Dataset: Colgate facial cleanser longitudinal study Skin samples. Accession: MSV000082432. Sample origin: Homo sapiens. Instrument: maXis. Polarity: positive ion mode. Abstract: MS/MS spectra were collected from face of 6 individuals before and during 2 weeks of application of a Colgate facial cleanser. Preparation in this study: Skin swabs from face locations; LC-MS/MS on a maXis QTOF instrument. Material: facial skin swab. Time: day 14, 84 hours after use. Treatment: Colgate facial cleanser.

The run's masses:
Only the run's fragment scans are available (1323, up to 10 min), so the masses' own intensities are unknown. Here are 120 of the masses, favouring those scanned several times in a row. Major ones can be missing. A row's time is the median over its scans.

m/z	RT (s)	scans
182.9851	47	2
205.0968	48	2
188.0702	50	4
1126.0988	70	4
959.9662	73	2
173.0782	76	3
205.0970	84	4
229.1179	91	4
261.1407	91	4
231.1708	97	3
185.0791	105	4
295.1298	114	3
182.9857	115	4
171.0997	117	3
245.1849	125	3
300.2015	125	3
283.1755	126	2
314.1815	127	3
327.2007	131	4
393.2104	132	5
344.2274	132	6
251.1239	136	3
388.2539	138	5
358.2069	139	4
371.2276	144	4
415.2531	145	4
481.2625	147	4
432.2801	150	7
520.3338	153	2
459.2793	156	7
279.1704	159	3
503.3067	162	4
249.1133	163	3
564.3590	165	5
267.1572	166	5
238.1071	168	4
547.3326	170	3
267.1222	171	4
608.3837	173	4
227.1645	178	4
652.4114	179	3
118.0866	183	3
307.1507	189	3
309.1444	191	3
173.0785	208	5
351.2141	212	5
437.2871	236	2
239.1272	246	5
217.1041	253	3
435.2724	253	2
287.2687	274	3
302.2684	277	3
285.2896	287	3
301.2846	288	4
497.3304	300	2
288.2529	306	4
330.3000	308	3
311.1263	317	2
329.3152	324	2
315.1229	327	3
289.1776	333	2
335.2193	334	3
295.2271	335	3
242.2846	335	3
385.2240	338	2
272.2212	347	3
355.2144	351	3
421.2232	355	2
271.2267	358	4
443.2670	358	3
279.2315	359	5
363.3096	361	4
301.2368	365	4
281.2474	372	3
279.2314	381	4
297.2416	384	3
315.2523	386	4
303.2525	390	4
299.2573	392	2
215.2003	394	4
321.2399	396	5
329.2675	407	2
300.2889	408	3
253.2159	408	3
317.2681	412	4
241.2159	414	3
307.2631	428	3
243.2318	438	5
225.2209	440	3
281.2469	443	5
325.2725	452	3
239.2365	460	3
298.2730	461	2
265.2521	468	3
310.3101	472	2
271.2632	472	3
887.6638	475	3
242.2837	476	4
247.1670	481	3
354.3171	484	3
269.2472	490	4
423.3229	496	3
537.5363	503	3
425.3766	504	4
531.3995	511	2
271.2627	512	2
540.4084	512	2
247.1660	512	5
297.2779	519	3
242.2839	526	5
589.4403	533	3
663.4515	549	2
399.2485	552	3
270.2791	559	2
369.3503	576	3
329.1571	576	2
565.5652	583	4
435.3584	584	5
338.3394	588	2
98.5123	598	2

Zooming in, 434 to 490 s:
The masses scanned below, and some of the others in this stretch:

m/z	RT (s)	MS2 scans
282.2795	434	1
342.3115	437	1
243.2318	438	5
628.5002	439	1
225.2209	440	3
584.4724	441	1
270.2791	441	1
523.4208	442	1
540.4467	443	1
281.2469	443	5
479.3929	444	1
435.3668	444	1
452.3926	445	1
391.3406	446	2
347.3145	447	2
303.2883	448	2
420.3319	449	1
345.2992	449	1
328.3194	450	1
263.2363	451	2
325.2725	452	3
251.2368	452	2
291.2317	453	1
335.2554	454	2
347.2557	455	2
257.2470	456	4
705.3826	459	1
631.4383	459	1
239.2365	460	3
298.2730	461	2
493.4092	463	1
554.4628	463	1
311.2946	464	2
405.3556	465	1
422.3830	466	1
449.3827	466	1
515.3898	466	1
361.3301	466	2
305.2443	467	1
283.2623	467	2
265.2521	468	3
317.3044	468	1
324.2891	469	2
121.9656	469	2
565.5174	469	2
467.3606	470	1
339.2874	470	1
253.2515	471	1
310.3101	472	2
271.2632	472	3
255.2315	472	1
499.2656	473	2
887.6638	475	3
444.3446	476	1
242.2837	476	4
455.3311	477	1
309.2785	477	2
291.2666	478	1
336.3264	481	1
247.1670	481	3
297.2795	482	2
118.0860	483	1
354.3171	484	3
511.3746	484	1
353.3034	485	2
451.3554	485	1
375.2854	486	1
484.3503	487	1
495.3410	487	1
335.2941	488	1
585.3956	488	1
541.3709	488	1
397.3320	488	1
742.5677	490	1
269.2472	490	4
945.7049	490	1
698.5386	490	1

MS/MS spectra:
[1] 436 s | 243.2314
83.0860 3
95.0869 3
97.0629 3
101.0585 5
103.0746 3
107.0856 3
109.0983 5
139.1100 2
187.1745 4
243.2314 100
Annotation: Likely formula C15H30O2 ([M+H]+, ion C15H31O2+).

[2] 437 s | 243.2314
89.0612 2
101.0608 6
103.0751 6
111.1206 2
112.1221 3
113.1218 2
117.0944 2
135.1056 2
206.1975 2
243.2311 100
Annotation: A weak lead: FA 15:0, C15H30O2, [M+H]+.

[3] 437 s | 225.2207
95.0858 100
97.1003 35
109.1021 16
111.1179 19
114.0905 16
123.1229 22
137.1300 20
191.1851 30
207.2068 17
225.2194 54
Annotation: Likely formula C15H28O ([M+H]+, ion C15H29O+).
Peak assignments: 95.0858 = C7H11+ (C8H18O lost); 97.1003 = C7H13+ (C8H16O lost); 109.1021 = C8H13+ (C7H16O lost); 111.1179 = C8H15+ (C7H14O lost); 225.2194 = precursor
Candidates for C15H28O [M+H]+, with the chance of each: 2,3-dimethyl-1-(3-methylcyclohexyl)cyclohexan-1-ol, CC1CCCC(C2(O)CCCC(C)C2C)C1 0.06; 2,3-dimethyl-1-(4-methylcyclohexyl)cyclohexan-1-ol, CC1CCC(C2(O)CCCC(C)C2C)CC1 0.05; 3,4-dimethyl-1-(4-methylcyclohexyl)cyclohexan-1-ol, CC1CCC(C2(O)CCC(C)C(C)C2)CC1 0.05; 1-cycloheptyl-2,3-dimethylcyclohexan-1-ol, CC1CCCC(O)(C2CCCCCC2)C1C 0.05; Dihydroeudesmol, CC1CCCC2(C)CCC(C(C)(C)O)CC12 0.03; other 0.76

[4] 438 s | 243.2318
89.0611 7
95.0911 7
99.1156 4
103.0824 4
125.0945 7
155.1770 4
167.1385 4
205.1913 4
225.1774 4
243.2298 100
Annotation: Likely formula C15H30O2 ([M+H]+, ion C15H31O2+).

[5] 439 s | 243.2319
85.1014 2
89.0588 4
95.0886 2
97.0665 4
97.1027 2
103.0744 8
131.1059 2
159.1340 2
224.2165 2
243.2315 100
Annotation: Likely formula C15H30O2 ([M+H]+, ion C15H31O2+).

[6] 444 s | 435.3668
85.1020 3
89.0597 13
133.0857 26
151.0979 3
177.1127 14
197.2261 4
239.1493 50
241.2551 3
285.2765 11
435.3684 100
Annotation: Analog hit: Laureth-5 | CCCCCCCCCCCCOCCOCCOCCOCCOCCO | [M+H]+ | delta +28.0313 | +C2H4. 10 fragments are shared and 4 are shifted. Ion C24H51O6+, neutral C24H50O6. Likely change: C2H4 more (chain two carbons longer, or two methyls). The link is tentative.
Peak assignments: 85.1020 = C6H13+; 197.2261 = C14H29+; 239.1493 = C10H23O6+ (C14H28 lost); 435.3684 = precursor

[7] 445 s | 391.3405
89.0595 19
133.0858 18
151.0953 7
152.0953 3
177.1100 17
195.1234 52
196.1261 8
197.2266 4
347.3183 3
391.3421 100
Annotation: Likely formula C22H46O5 ([M+H]+, ion C22H47O5+). Likely class: Organooxygen compounds.
Peak assignments: 151.0953 = C6H15O4+; 195.1234 = C8H19O5+ (C14H28 lost); 197.2266 = C14H29+ (C8H18O5 lost); 391.3421 = precursor
Candidates for C22H46O5 [M+H]+, with the chance of each: 2-[2-[2-(2-tetradecoxyethoxy)ethoxy]ethoxy]ethanol, CCCCCCCCCCCCCCOCCOCCOCCOCCO 0.58; other 0.42

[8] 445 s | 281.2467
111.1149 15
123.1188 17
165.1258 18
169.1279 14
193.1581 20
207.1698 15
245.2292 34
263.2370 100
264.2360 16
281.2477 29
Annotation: Composition C18H33O2+; not identified further.
Peak assignments: 165.1258 = C11H17O+ (C7H16O lost); 193.1581 = C13H21O+ (C5H12O lost); 263.2370 = C18H31O+ (H2O lost); 281.2477 = precursor

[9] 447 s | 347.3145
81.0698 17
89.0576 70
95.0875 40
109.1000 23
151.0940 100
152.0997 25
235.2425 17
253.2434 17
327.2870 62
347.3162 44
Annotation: Composition C20H43O4+; not identified further. This scan alone may not settle the call.

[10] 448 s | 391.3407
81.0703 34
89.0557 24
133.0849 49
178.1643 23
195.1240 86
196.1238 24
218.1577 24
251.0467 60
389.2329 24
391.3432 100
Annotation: Composition C22H47O5+; not identified further. This scan alone may not settle the call.

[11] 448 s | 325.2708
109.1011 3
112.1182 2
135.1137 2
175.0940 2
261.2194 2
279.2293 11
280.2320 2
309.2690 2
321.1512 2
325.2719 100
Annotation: Best ion formula, uncertain: C20H37O3+. This scan alone may not settle the call.
Peak assignments: 109.1011 = C8H13+; 261.2194 = C18H29O+; 279.2293 = C18H31O2+ (C2H6O lost); 325.2719 = precursor

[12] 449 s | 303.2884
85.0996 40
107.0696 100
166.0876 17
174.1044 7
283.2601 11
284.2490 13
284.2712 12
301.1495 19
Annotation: Likely formula C18H38O3 ([M+H]+, ion C18H39O3+). This scan alone may not settle the call.
Peak assignments: 107.0696 = C4H11O3+ (C14H28 lost)
Candidates for C18H38O3 [M+H]+, with the chance of each: 2-(2-tetradecoxyethoxy)ethanol, CCCCCCCCCCCCCCOCCOCCO 0.41; other 0.59

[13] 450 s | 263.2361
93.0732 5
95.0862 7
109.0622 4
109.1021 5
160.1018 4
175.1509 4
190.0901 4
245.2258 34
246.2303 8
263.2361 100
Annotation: Composition C18H31O+; not identified further.
Peak assignments: 95.0862 = C7H11+ (C11H20O lost); 109.1021 = C8H13+ (C10H18O lost); 245.2258 = C18H29+ (H2O lost); 263.2361 = precursor

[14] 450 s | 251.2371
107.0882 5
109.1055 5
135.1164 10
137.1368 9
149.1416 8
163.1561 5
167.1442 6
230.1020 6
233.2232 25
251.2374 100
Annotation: Composition C17H31O+; not identified further.

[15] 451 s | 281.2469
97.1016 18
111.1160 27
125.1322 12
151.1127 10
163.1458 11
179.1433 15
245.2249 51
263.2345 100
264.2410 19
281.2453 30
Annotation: Likely formula C18H32O2 ([M+H]+, ion C18H33O2+). Likely class: Fatty Acyls.
Peak assignments: 97.1016 = C7H13+ (C11H20O2 lost); 111.1160 = C8H15+ (C10H18O2 lost); 125.1322 = C9H17+ (C9H16O2 lost); 151.1127 = C10H15O+ (C8H18O lost); 179.1433 = C12H19O+ (C6H14O lost); 245.2249 = C18H29+ (2 H2O lost); 263.2345 = C18H31O+ (H2O lost); 281.2453 = precursor

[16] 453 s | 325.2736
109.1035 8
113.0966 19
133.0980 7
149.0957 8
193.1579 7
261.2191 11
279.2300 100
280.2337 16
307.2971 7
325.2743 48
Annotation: Comes out with scan 12, and together they fit one molecule, C18H38O3, as [M+H]+ there and [M+Na]+ here. From this scan alone: Likely formula C20H36O3 ([M+H]+, ion C20H37O3+).
Peak assignments: 113.0966 = C7H13O+; 149.0957 = C10H13O+; 193.1579 = C13H21O+ (C7H16O2 lost); 261.2191 = C18H29O+; 279.2300 = C18H31O2+ (C2H6O lost); 325.2743 = precursor

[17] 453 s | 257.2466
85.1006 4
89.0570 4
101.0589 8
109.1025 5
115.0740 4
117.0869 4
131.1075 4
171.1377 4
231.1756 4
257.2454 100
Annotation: Likely formula C16H32O2 ([M+H]+, ion C16H33O2+).

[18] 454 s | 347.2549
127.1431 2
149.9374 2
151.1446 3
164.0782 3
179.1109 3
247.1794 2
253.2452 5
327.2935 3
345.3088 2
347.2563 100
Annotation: Best ion formula, uncertain: C20H36NaO3+. This ion alone may not settle the call.

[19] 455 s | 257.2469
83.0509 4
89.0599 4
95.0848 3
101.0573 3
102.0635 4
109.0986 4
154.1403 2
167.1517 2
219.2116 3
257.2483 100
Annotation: Likely formula C16H32O2 ([M+H]+, ion C16H33O2+).

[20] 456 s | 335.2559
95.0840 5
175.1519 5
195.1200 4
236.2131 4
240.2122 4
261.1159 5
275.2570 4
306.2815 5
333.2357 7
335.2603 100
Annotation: Best ion formula, uncertain: C21H35O3+. This scan alone may not settle the call.

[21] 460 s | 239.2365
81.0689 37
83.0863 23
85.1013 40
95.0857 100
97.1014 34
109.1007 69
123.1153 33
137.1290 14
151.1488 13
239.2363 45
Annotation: Composition C16H31O+; not identified further. Likely class: Fatty Acyls.
Peak assignments: 81.0689 = C6H9+ (C10H22O lost); 83.0863 = C6H11+ (C10H20O lost); 85.1013 = C6H13+ (C10H18O lost); 95.0857 = C7H11+ (C9H20O lost); 97.1014 = C7H13+ (C9H18O lost); 109.1007 = C8H13+ (C8H18O lost); 123.1153 = C9H15+ (C7H16O lost); 151.1488 = C11H19+ (C5H12O lost); 239.2363 = precursor

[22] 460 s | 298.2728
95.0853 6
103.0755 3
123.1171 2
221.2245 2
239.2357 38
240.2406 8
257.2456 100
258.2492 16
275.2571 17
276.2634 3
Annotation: Composition C18H36NO2+; not identified further.
Peak assignments: 95.0853 = C7H11+; 239.2357 = C16H31O+ (C2H5NO lost); 257.2456 = C16H33O2+ (C2H3N lost)

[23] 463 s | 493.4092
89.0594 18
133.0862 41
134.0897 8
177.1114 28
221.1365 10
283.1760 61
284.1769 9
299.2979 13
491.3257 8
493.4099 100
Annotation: Likely formula C27H56O7 ([M+H]+, ion C27H57O7+). Likely class: Organooxygen compounds.
Peak assignments: 283.1760 = C12H27O7+; 493.4099 = precursor
Candidates for C27H56O7 [M+H]+, with the chance of each: CCCCCCCCCCCCCCCOCCOCCOCCOCCOCCOCCO 0.45; CC(C)CCCC(C)CCCC(C)CCOCCOCCOCCOCCOCCOCCO 0.04; other 0.51

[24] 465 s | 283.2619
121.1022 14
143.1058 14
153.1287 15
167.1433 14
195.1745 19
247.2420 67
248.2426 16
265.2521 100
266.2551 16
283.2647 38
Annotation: Composition C18H35O2+; not identified further.
Peak assignments: 121.1022 = C9H13+; 143.1058 = C8H15O2+ (C10H20 lost); 167.1433 = C11H19O+ (C7H16O lost); 195.1745 = C13H23O+ (C5H12O lost); 247.2420 = C18H31+ (2 H2O lost); 265.2521 = C18H33O+ (H2O lost); 283.2647 = precursor

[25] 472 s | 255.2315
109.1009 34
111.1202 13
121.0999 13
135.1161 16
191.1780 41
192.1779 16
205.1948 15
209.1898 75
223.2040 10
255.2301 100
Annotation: Composition C16H31O2+; not identified further. Likely class: Fatty Acyls.
Peak assignments: 109.1009 = C8H13+ (C8H18O2 lost); 121.0999 = C9H13+; 135.1161 = C10H15+; 191.1780 = C14H23+; 205.1948 = C15H25+; 209.1898 = C14H25O+ (C2H6O lost); 223.2040 = C15H27O+ (CH4O lost); 255.2301 = precursor

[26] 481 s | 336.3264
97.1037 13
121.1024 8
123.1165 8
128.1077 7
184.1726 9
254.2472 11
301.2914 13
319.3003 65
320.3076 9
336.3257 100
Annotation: Composition C22H42NO+; not identified further.
Peak assignments: 123.1165 = C9H15+; 128.1077 = C7H14NO+; 254.2472 = C16H32NO+ (C6H10 lost); 319.3003 = C22H39O+ (NH3 lost); 336.3257 = precursor

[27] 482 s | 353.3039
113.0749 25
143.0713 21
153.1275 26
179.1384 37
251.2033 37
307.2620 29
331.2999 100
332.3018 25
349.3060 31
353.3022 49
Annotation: Best ion formula, uncertain: C22H41O3+. This scan alone may not settle the call. Some main peaks are unassigned, so the spectrum may be mixed.

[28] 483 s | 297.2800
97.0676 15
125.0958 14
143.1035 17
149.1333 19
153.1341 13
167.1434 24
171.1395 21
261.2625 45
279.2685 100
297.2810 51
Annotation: Best ion formula, uncertain: C19H37O2+.

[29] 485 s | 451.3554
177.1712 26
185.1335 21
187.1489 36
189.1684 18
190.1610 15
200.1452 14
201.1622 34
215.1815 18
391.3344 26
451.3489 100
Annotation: Mass differences fit C2H4O2 to 391.3344.

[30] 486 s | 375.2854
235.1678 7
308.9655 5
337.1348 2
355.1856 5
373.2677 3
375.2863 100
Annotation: Best ion formula, uncertain: C24H39O3+. This scan alone may not settle the call.

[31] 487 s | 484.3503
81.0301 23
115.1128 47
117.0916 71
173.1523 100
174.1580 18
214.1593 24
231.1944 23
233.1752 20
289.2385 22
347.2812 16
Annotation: Best ion formula, uncertain: C23H50NO9+. This scan alone may not settle the call.
Peak assignments: 115.1128 = C7H15O+; 117.0916 = C6H13O2+; 173.1523 = C10H21O2+; 214.1593 = C15H20N+; 231.1944 = C13H27O3+; 233.1752 = C12H25O4+; 289.2385 = C16H33O4+ (C7H17NO5 lost)

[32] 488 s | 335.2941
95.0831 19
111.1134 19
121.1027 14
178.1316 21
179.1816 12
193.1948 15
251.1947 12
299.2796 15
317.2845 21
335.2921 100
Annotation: A weak lead: FA 22:3, C22H38O2, [M+H]+.

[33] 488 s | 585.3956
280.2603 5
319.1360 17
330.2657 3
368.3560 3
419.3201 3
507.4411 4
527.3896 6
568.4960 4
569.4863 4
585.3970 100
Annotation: Composition C30H58NaO9+; not identified further. This scan alone may not settle the call.

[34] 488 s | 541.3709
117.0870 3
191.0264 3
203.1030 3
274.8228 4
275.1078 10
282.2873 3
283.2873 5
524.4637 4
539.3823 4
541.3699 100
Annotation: Best ion formula, uncertain: C28H54NaO8+. This scan alone may not settle the call.

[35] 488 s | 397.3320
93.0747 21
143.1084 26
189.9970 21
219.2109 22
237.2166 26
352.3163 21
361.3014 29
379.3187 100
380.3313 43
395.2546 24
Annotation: Best ion formula, uncertain: C24H45O4+. Some main peaks are unassigned, so the spectrum may be mixed.

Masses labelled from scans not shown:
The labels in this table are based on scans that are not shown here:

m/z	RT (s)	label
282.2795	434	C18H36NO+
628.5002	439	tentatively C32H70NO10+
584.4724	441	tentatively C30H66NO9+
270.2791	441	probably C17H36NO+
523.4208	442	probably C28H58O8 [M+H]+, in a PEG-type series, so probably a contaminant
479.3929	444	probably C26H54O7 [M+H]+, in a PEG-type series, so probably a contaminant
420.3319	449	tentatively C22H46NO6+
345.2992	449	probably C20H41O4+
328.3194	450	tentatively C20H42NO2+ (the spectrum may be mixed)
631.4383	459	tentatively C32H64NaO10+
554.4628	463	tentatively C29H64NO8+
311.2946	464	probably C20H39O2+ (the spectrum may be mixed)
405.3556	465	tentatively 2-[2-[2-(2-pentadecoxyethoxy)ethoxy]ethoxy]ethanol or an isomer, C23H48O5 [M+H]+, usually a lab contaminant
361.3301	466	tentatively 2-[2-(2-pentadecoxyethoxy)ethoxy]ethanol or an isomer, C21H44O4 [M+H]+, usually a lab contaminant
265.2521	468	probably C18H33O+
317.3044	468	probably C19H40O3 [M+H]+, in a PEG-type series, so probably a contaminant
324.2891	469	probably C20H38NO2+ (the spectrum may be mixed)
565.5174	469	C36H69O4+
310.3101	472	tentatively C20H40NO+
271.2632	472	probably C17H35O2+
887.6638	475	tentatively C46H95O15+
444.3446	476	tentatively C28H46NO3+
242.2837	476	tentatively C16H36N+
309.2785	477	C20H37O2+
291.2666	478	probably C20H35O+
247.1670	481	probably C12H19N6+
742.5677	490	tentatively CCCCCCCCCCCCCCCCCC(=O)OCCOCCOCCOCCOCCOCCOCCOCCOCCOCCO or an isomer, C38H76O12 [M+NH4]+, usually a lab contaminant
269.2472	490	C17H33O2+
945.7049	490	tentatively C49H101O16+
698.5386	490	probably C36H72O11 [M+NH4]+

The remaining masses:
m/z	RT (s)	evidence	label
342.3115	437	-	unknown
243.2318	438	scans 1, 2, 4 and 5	tentatively FA 15:0, C15H30O2 [M+H]+
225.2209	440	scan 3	probably C15H28O [M+H]+
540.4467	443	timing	probably [M+NH4]+ of the molecule that gives 523.4208 (C28H58O8), in a PEG-type series, so probably a contaminant
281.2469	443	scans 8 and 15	probably C18H32O2 [M+H]+
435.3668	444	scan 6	probably C24H50O6 [M+H]+, in a PEG-type series, so probably a contaminant
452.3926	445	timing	probably [M+NH4]+ of the molecule that gives 435.3668 (C24H50O6), in a PEG-type series, so probably a contaminant
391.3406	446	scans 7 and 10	probably C22H46O5 [M+H]+, in a PEG-type series, so probably a contaminant
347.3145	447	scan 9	probably C20H43O4+, in a PEG-type series, so probably a contaminant
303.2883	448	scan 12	probably C18H38O3 [M+H]+, in a PEG-type series, so probably a contaminant
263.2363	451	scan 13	C18H31O+
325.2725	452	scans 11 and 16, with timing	probably C20H36O3 [M+H]+, though it may just be [M+Na]+ of the molecule that gives 303.2883 (C18H38O3)
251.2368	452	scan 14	probably C17H31O+
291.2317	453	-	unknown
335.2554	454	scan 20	tentatively C21H35O3+
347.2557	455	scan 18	tentatively C20H36NaO3+
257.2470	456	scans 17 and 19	probably C16H32O2 [M+H]+
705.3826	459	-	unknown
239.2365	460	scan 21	C16H31O+
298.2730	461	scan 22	C18H36NO2+
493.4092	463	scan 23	probably C27H56O7 [M+H]+, in a PEG-type series, so probably a contaminant
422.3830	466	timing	probably [M+NH4]+ of the molecule that gives 405.3556 (C23H48O5), usually a lab contaminant
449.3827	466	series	likely an ethoxylated polymer, one of a series 44.026 Da apart in neutral mass
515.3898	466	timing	probably [M+Na]+ of the molecule that gives 493.4092 (C27H56O7), in a PEG-type series, so probably a contaminant
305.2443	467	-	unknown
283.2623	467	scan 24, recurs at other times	C18H35O2+ (perhaps background, or a peak's tail)
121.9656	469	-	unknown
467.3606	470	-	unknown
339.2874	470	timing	probably [M+Na]+ of the molecule that gives 317.3044 (C19H40O3), in a PEG-type series, so probably a contaminant
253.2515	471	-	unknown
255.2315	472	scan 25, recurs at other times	C16H31O2+ (perhaps background, or a peak's tail)
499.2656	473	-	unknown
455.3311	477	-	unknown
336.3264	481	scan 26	C22H42NO+
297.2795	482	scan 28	tentatively C19H37O2+
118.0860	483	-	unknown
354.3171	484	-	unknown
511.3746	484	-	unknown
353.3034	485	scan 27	tentatively C22H41O3+ (the spectrum may be mixed)
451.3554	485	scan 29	unknown
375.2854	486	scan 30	tentatively C24H39O3+
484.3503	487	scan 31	tentatively C23H50NO9+
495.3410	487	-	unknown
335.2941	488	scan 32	tentatively FA 22:3, C22H38O2 [M+H]+
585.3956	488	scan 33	probably C30H58NaO9+
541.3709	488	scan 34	tentatively C28H54NaO8+
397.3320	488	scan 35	tentatively C24H45O4+ (the spectrum may be mixed)

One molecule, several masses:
- At 442 s, 2 masses probably come from one molecule, C28H58O8, in a PEG-type series, so probably a contaminant: 523.4208 [M+H]+ and 540.4467 [M+NH4]+.
- At 444 s, 2 masses probably come from one molecule, C24H50O6, in a PEG-type series, so probably a contaminant: 435.3668 [M+H]+ and 452.3926 [M+NH4]+.
- At 463 s, 2 masses probably come from one molecule, C27H56O7, in a PEG-type series, so probably a contaminant: 493.4092 [M+H]+ and 515.3898 [M+Na]+.
- At 465 s, 2 masses probably come from one molecule, tentatively 2-[2-[2-(2-pentadecoxyethoxy)ethoxy]ethoxy]ethanol or an isomer (C23H48O5), usually a lab contaminant: 405.3556 [M+H]+ and 422.3830 [M+NH4]+.
- At 468 s, 2 masses probably come from one molecule, C19H40O3, in a PEG-type series, so probably a contaminant: 317.3044 [M+H]+ and 339.2874 [M+Na]+.